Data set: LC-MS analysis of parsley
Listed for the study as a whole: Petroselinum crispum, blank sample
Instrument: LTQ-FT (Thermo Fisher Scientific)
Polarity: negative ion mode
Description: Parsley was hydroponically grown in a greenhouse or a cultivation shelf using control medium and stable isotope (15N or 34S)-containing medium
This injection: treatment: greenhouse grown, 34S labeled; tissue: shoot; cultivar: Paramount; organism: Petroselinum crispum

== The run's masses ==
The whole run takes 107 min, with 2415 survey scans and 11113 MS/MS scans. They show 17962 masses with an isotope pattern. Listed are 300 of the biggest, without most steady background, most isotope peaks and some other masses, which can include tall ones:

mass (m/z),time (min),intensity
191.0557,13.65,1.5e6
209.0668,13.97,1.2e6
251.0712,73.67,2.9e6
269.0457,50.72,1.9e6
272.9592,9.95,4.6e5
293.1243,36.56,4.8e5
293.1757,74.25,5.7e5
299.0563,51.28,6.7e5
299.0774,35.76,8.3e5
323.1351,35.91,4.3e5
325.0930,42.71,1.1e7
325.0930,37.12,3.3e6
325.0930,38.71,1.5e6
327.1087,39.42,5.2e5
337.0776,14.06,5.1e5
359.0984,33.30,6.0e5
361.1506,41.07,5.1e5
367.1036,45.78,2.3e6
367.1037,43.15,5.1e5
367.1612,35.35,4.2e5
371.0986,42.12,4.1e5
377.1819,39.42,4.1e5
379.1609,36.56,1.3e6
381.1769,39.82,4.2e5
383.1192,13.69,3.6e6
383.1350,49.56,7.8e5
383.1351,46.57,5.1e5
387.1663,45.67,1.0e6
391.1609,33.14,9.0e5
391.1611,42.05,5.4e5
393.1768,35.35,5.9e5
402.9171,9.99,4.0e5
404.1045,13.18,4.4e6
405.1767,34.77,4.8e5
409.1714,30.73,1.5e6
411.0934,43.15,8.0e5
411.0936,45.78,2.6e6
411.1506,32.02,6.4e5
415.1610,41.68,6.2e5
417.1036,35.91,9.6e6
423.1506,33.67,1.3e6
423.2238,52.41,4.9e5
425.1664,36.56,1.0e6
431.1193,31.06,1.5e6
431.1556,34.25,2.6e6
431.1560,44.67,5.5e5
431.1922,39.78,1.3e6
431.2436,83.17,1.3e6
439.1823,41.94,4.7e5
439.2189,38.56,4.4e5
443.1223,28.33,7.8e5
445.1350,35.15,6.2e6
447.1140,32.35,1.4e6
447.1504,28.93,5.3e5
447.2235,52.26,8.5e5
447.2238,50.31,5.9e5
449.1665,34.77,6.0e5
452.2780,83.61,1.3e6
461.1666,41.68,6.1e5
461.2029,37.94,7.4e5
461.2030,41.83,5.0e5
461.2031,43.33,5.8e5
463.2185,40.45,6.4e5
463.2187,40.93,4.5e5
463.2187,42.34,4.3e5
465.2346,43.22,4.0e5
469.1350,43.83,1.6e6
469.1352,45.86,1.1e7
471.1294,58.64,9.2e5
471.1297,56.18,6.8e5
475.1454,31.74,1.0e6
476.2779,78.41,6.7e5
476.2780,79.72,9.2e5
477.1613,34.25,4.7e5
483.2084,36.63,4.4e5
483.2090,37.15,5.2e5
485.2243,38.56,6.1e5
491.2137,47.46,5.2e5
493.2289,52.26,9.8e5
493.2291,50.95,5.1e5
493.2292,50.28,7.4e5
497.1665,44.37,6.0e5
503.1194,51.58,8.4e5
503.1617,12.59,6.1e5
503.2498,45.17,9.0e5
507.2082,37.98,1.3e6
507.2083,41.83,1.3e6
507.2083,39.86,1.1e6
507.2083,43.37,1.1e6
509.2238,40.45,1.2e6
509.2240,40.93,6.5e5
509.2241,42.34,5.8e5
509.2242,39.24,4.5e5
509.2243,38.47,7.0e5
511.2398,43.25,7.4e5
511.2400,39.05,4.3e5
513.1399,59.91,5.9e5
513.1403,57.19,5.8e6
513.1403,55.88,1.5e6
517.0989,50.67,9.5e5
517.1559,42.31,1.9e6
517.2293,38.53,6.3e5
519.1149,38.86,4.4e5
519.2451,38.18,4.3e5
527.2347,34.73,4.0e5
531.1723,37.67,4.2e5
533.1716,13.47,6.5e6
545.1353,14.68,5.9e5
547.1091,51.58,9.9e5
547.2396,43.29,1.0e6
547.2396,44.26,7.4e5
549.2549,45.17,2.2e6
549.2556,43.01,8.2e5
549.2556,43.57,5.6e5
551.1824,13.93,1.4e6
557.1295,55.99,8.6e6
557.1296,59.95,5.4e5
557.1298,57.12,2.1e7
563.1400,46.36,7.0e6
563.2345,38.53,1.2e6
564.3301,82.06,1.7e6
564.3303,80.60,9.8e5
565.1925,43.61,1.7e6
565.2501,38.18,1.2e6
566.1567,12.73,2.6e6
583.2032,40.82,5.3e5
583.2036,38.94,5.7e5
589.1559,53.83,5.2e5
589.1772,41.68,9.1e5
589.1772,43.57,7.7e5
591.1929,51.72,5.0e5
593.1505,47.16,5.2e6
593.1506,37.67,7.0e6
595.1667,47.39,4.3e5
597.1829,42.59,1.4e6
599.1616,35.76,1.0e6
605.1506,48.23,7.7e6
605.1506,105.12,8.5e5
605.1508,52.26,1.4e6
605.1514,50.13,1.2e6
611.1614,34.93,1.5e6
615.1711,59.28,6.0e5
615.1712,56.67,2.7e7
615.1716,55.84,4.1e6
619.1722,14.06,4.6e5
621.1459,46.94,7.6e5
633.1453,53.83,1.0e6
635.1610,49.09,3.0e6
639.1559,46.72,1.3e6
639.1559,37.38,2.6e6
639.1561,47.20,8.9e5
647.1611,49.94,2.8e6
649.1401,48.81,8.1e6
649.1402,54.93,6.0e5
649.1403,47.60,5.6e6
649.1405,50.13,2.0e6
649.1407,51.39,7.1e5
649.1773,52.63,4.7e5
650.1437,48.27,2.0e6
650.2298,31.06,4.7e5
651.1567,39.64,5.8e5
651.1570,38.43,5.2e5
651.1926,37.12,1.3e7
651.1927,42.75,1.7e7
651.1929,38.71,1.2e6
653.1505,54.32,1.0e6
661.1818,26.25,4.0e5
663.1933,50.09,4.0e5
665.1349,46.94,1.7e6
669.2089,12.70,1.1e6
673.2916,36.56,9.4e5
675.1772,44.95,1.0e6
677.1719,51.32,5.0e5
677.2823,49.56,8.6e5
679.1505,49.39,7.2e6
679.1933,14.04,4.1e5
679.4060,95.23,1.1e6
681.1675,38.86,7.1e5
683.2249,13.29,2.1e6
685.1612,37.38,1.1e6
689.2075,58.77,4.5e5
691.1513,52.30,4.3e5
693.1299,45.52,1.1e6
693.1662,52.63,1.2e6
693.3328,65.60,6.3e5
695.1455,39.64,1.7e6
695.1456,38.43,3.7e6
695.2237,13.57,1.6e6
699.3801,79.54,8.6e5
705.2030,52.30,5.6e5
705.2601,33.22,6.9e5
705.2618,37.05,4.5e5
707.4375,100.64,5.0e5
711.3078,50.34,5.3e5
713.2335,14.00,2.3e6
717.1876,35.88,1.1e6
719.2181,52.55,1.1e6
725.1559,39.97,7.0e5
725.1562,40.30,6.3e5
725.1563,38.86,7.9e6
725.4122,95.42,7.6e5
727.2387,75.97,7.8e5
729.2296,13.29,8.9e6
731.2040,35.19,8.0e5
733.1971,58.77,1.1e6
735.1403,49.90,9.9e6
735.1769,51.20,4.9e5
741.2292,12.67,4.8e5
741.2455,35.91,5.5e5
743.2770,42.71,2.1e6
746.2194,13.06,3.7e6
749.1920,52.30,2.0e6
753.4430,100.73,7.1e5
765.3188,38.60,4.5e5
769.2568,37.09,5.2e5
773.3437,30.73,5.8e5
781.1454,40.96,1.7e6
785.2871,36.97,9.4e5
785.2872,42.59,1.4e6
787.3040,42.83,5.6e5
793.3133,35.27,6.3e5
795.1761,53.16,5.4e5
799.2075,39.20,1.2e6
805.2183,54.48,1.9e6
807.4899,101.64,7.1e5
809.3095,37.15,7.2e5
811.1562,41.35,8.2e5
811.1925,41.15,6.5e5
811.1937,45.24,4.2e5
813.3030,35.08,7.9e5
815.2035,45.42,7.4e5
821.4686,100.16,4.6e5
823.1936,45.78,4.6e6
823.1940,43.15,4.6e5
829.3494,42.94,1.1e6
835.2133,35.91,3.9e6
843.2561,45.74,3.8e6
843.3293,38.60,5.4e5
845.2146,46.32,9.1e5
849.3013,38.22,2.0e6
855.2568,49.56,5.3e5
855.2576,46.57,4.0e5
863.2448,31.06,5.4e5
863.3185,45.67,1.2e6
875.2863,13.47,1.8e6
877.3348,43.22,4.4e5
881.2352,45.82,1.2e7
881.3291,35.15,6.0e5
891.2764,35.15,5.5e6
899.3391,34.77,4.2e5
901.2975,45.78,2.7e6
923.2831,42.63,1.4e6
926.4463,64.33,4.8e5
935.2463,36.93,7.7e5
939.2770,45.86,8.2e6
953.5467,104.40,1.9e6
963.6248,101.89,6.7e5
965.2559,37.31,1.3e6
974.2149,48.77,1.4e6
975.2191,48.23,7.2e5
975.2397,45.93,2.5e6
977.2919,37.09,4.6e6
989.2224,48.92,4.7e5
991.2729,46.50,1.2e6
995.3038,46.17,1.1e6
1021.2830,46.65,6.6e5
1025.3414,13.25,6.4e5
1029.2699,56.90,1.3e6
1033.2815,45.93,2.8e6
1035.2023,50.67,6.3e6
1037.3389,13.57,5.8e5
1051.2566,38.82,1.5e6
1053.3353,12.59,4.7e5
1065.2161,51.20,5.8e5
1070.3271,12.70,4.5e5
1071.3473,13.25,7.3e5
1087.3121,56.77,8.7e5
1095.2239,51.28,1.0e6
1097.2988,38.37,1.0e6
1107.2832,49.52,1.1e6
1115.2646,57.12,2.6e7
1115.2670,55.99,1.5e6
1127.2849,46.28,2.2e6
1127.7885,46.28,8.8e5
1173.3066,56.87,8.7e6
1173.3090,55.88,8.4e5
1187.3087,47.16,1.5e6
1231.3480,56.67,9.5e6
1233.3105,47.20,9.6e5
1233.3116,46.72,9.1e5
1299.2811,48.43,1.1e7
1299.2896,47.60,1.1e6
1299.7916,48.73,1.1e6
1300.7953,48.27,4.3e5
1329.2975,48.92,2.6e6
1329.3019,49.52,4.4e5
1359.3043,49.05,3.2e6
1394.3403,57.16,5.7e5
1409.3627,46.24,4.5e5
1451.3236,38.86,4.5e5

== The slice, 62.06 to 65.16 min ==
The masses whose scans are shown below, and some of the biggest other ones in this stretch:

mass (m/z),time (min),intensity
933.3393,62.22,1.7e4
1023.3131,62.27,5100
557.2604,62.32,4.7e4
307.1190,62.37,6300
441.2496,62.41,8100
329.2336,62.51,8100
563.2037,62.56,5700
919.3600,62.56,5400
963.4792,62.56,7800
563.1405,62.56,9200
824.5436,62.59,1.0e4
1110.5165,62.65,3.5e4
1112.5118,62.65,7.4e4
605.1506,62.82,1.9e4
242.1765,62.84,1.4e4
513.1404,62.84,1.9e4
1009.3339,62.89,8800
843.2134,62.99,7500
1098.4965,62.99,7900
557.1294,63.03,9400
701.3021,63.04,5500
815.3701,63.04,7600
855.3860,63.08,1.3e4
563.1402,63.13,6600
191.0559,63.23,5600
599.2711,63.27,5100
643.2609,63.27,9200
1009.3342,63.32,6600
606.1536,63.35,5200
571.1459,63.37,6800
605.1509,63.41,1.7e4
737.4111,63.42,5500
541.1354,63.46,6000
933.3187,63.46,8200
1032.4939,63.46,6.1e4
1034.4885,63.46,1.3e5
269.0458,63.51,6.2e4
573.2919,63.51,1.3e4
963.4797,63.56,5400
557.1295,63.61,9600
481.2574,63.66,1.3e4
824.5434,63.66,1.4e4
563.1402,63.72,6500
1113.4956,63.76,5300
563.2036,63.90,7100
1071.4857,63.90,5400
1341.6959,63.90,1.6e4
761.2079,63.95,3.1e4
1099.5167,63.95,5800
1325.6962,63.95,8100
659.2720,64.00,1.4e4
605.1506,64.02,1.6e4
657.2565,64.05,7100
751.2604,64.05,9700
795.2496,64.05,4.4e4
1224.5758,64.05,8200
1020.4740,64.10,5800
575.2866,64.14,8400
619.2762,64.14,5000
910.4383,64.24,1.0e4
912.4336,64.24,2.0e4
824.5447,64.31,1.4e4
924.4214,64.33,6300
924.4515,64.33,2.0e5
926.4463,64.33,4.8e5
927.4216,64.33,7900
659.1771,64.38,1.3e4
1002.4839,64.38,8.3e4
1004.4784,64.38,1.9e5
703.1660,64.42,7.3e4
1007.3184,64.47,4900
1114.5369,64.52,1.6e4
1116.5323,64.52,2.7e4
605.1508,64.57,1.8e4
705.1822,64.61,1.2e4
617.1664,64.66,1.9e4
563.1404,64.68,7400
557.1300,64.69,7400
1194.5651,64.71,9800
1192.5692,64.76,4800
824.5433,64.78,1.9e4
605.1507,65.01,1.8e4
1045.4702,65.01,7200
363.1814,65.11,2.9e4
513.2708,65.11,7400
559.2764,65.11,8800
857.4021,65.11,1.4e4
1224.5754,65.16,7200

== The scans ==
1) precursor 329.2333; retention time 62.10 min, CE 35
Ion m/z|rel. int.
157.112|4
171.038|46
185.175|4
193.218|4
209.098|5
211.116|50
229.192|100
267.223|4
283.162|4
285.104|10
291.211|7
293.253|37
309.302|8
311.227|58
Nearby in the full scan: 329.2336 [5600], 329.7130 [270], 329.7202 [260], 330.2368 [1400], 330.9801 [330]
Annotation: Tentative composition C18H33O5-. A better scan would help confirm this. Some main peaks are unassigned, so the spectrum may be mixed.

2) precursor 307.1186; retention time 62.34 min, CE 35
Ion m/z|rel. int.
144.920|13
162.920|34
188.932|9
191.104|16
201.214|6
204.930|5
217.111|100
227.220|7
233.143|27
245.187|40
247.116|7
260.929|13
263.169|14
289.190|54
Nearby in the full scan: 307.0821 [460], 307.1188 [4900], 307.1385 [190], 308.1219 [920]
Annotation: Tentative composition C16H19O6-. Some main peaks are unassigned, so the spectrum may be mixed.

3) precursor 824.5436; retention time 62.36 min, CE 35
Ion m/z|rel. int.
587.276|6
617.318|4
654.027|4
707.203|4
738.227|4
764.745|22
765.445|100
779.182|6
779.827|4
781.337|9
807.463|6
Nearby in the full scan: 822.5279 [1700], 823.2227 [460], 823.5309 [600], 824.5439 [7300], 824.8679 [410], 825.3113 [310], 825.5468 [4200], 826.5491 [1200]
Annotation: Tentative composition C45H79NO10P-. Some main peaks are unassigned, so the spectrum may be mixed.

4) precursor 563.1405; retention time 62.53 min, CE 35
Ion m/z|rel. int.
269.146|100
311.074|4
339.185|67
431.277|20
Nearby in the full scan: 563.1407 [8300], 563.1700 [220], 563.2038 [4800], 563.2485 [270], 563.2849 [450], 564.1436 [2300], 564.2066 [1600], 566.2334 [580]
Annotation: Tentative composition C26H27O14-. A better scan would help confirm this. Some main peaks are unassigned, so the spectrum may be mixed.

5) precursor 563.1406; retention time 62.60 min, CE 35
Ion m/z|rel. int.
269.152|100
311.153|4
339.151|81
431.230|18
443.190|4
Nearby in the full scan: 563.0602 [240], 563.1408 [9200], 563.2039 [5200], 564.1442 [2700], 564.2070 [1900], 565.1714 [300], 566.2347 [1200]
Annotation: Tentative composition C26H27O14-. A better scan would help confirm this.

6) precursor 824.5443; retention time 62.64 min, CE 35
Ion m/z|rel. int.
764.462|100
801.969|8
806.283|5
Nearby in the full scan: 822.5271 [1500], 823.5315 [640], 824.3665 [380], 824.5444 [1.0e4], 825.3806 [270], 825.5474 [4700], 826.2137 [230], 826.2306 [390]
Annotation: Tentative composition C45H79NO10P-.
Peaks:
- 764.462: C42H69O10P-•

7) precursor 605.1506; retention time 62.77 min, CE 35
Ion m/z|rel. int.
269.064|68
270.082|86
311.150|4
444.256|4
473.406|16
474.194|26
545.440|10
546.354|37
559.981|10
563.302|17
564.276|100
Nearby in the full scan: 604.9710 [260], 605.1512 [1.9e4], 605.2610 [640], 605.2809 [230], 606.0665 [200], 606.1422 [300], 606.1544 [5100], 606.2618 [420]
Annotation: Tentative composition C28H29O15-. Some main peaks are unassigned, so the spectrum may be mixed.

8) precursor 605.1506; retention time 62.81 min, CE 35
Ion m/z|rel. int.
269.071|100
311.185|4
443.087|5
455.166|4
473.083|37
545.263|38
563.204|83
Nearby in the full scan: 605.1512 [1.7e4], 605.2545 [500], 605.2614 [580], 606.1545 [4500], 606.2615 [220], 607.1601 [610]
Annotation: Tentative composition C28H29O15-. A better scan would help confirm this. Some main peaks are unassigned, so the spectrum may be mixed.

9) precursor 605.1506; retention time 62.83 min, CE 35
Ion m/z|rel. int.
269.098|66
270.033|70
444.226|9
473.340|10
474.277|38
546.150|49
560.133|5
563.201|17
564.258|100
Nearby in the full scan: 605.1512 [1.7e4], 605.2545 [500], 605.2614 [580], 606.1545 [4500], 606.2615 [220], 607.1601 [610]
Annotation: Tentative composition C28H29O15-. A better scan would help confirm this. Some main peaks are unassigned, so the spectrum may be mixed.

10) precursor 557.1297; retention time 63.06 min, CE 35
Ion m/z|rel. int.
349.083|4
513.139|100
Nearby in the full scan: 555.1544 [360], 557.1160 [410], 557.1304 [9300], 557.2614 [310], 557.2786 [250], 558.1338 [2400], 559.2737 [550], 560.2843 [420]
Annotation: Mass differences fit CO2 to 513.139. Candidate ion formulas, none certain: C27H25O13- 0.83. Top candidate: [M-H]- of C27H26O13. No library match.

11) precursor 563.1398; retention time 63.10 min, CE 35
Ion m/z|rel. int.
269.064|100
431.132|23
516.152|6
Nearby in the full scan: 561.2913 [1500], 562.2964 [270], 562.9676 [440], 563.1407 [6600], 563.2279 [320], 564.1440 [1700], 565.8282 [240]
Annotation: Tentative composition C26H27O14-. A better scan would help confirm this. Some main peaks are unassigned, so the spectrum may be mixed.

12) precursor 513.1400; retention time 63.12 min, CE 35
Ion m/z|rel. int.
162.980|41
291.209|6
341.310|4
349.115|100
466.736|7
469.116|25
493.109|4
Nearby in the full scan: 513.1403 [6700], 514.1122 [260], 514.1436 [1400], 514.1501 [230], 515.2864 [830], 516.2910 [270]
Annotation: Candidate ion formulas, none certain: C18H31N2O11P2- 0.30. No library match.

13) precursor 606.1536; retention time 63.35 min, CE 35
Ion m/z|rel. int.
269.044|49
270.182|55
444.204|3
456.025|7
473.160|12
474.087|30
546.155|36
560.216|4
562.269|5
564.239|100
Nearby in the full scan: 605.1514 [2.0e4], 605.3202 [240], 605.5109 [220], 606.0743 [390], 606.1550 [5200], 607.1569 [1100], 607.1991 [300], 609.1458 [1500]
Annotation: Tentative composition C28H29O15-. What was isolated is the M+1 isotope of that ion.

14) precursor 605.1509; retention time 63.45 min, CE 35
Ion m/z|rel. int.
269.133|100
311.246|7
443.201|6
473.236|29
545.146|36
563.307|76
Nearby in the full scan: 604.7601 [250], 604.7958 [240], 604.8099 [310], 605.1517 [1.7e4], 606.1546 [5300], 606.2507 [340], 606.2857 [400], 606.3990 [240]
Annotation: Tentative composition C28H29O15-. A better scan would help confirm this.

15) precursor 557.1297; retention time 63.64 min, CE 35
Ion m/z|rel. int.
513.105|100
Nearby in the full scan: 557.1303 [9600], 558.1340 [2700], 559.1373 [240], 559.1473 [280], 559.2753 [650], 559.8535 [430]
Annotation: Candidate ion formulas, none certain: C27H25O13- 0.79. Top candidate: [M-H]- of C27H26O13. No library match.

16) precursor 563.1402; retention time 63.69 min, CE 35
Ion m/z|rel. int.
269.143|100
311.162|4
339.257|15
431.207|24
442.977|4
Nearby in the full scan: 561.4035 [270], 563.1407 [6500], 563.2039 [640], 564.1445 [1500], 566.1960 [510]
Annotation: Composition C26H27O14-; not identified further. A better scan would help confirm this. Some main peaks are unassigned, so the spectrum may be mixed.

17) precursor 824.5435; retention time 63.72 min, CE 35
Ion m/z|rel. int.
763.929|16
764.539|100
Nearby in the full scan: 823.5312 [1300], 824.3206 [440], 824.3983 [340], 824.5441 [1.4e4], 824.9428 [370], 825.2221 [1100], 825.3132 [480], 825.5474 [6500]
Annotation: Tentatively the lipid PE 38:5 (C43H76NO8P, [M+CH3COO]-).
Peaks:
- 764.539: C44H77O8P-•

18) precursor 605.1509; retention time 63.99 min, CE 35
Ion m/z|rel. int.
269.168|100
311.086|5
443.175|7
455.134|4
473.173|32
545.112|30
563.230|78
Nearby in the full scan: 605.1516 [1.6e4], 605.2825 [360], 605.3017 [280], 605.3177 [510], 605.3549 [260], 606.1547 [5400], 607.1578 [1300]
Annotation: Tentative composition C28H29O15-. A better scan would help confirm this. Some main peaks are unassigned, so the spectrum may be mixed.

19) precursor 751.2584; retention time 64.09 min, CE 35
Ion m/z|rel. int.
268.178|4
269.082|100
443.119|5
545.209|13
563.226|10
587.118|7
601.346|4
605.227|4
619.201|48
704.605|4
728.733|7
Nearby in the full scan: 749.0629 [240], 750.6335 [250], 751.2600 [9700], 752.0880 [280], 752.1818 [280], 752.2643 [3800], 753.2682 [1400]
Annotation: No formula scored well. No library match.

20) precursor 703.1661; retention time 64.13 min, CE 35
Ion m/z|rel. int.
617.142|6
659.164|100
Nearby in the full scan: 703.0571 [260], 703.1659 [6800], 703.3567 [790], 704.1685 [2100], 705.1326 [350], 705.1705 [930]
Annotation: Candidate ion formulas, none certain: C28H35N2O17S- 0.20. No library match.

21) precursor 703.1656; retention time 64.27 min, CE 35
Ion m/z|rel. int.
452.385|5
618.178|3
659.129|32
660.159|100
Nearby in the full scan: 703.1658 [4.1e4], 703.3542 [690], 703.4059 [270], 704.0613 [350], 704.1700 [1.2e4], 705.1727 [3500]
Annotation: Mass differences fit HNCO to 660.159. Candidate ion formulas, none certain: C28H35N2O17S- 0.55. Top candidate: [M-H]- of C28H36N2O17S. Under C28H35N2O17S-: assigned product ions: 660.159 C27H34NO16S-, 659.129 C27H31O17S-. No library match.

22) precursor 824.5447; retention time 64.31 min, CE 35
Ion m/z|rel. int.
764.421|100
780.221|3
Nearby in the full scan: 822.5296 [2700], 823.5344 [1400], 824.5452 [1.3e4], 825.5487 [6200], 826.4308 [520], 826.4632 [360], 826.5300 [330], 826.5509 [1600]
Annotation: Tentative composition C45H79NO10P-. Some main peaks are unassigned, so the spectrum may be mixed.

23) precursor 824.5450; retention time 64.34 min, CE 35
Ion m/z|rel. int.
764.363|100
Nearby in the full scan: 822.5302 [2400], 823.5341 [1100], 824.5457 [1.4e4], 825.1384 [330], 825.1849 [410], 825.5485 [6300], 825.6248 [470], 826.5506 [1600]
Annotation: Tentative composition C45H79NO10P-. Some main peaks are unassigned, so the spectrum may be mixed.

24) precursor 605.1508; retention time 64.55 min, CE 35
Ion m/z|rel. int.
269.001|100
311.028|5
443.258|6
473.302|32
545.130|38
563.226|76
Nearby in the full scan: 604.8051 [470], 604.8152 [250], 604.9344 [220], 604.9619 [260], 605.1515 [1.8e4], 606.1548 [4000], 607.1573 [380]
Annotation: Tentative composition C28H29O15-. A better scan would help confirm this.
Peaks:
- 545.130: C26H25O13- (loss of C2H4O2)

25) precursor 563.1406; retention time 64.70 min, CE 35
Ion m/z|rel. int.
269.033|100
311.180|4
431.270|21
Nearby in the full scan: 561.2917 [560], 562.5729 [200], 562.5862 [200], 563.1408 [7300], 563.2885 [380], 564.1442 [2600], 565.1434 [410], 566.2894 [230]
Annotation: Tentative composition C26H27O14-. A better scan would help confirm this. Some main peaks are unassigned, so the spectrum may be mixed.

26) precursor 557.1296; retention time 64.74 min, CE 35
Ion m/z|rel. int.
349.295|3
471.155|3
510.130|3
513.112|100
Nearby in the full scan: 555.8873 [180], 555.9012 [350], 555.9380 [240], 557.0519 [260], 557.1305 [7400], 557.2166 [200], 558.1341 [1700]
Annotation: No formula scored well. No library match.

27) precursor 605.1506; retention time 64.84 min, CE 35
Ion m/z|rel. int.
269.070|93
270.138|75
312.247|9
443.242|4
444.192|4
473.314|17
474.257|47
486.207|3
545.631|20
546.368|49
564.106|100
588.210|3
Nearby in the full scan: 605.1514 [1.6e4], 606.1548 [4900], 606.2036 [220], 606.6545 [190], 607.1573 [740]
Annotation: Tentative composition C28H29O15-. Some main peaks are unassigned, so the spectrum may be mixed.

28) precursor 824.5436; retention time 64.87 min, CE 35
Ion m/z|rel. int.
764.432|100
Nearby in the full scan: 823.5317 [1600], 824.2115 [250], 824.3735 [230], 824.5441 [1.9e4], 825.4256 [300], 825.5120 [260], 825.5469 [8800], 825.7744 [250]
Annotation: Composition C45H79NO10P-; not identified further. A better scan would help confirm this. Some main peaks are unassigned, so the spectrum may be mixed.

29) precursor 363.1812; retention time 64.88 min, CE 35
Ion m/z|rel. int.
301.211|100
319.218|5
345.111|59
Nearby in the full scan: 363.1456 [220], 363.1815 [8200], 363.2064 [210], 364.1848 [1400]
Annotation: Composition C20H27O6-; not identified further. A better scan would help confirm this. Some main peaks are unassigned, so the spectrum may be mixed.

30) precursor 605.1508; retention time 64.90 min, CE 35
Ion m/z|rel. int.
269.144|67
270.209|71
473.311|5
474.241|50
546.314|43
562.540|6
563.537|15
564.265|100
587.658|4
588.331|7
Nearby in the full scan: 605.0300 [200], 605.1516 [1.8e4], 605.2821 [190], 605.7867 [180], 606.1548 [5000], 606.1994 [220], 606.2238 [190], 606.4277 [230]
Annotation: Tentative composition C28H29O15-. A better scan would help confirm this. Some main peaks are unassigned, so the spectrum may be mixed.

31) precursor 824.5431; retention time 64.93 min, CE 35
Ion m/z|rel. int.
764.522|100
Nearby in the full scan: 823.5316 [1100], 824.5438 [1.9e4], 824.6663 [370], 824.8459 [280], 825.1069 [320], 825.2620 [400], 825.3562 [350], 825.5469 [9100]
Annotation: Likely the lipid PE O-38:6;O (C43H76NO8P, [M+CH3COO]-).
Peaks:
- 764.522: C43H75NO8P- (loss of C2H4O2)

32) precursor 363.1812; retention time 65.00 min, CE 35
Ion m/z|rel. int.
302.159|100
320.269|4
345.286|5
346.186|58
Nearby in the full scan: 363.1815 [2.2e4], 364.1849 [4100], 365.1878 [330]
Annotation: Tentative composition C20H27O6-. Some main peaks are unassigned, so the spectrum may be mixed.

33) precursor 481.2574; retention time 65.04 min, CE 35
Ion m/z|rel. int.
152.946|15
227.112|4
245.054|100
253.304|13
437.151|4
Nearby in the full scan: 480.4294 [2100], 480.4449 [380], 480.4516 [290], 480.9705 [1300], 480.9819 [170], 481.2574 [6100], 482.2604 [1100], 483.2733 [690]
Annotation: Composition C22H42O9P-; not identified further. A better scan would help confirm this.

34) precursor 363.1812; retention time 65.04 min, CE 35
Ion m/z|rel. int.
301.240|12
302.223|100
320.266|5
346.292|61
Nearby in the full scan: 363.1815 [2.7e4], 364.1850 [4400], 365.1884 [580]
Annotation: Tentative composition C20H27O6-. A better scan would help confirm this. Some main peaks are unassigned, so the spectrum may be mixed.

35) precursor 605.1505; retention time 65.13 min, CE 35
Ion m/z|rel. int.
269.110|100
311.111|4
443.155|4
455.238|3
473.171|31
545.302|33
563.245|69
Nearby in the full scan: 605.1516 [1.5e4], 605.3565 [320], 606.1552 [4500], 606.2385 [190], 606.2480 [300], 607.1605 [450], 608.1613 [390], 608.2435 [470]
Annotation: Tentative composition C28H29O15-. A better scan would help confirm this. Some main peaks are unassigned, so the spectrum may be mixed.

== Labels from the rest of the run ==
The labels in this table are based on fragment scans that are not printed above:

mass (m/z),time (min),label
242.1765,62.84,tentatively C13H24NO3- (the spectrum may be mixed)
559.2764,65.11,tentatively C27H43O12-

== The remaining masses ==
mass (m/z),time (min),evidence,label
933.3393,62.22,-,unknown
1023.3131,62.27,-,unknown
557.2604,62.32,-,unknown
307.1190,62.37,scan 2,tentatively C16H19O6- (the spectrum may be mixed)
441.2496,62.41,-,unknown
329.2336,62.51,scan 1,tentatively C18H33O5- (the spectrum may be mixed)
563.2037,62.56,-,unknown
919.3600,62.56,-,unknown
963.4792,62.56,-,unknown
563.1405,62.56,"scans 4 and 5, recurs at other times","tentatively C26H27O14- (the spectrum may be mixed) (perhaps background, or a peak's tail)"
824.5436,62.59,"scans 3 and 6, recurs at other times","tentatively C45H79NO10P- (the spectrum may be mixed) (perhaps background, or a peak's tail)"
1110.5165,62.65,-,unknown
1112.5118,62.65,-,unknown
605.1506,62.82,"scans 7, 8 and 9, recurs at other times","tentatively C28H29O15- (the spectrum may be mixed) (perhaps background, or a peak's tail)"
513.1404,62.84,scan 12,unknown
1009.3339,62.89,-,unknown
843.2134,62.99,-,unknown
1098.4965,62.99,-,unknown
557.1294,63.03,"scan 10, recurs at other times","unknown (perhaps background, or a peak's tail)"
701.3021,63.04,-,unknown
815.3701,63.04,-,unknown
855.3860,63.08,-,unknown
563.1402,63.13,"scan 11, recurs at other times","tentatively C26H27O14- (the spectrum may be mixed) (perhaps background, or a peak's tail)"
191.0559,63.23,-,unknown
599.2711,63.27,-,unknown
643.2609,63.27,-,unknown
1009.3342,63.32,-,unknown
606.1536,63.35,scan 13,perhaps an isotope peak of C28H29O15-
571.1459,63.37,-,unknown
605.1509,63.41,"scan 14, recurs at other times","tentatively C28H29O15- (perhaps background, or a peak's tail)"
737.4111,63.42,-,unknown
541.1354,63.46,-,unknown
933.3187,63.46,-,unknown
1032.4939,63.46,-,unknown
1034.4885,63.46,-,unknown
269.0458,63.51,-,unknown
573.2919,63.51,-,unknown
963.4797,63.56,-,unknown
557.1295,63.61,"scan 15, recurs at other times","unknown (perhaps background, or a peak's tail)"
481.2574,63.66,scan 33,probably C22H42O9P-
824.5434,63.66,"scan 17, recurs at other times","tentatively PE 38:5, C43H76NO8P [M+CH3COO]- (perhaps background, or a peak's tail)"
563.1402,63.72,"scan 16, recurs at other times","probably C26H27O14- (the spectrum may be mixed) (perhaps background, or a peak's tail)"
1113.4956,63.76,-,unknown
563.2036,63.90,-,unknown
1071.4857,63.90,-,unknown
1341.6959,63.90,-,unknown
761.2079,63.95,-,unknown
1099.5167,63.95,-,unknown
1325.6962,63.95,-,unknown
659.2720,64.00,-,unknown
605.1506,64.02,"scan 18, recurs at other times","tentatively C28H29O15- (the spectrum may be mixed) (perhaps background, or a peak's tail)"
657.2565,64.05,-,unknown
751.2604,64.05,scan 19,unknown
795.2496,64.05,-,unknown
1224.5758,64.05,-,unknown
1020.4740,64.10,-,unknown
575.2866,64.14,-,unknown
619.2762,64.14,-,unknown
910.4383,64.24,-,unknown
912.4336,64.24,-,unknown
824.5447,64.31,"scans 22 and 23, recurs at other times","tentatively C45H79NO10P- (the spectrum may be mixed) (perhaps background, or a peak's tail)"
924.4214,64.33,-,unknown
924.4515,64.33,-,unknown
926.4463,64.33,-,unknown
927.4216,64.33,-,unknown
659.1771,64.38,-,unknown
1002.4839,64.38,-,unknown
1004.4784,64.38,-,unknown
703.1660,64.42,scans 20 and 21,unknown
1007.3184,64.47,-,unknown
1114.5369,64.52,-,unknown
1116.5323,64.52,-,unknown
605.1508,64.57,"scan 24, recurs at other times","tentatively C28H29O15- (perhaps background, or a peak's tail)"
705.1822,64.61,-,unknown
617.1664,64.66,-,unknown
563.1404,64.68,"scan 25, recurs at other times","tentatively C26H27O14- (the spectrum may be mixed) (perhaps background, or a peak's tail)"
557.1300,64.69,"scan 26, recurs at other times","unknown (perhaps background, or a peak's tail)"
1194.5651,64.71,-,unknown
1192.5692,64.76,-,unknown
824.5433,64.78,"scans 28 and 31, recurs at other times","likely PE O-38:6;O, C43H76NO8P [M+CH3COO]- (perhaps background, or a peak's tail)"
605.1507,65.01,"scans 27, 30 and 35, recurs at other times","tentatively C28H29O15- (the spectrum may be mixed) (perhaps background, or a peak's tail)"
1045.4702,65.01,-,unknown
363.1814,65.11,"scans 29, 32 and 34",probably C20H27O6- (the spectrum may be mixed)
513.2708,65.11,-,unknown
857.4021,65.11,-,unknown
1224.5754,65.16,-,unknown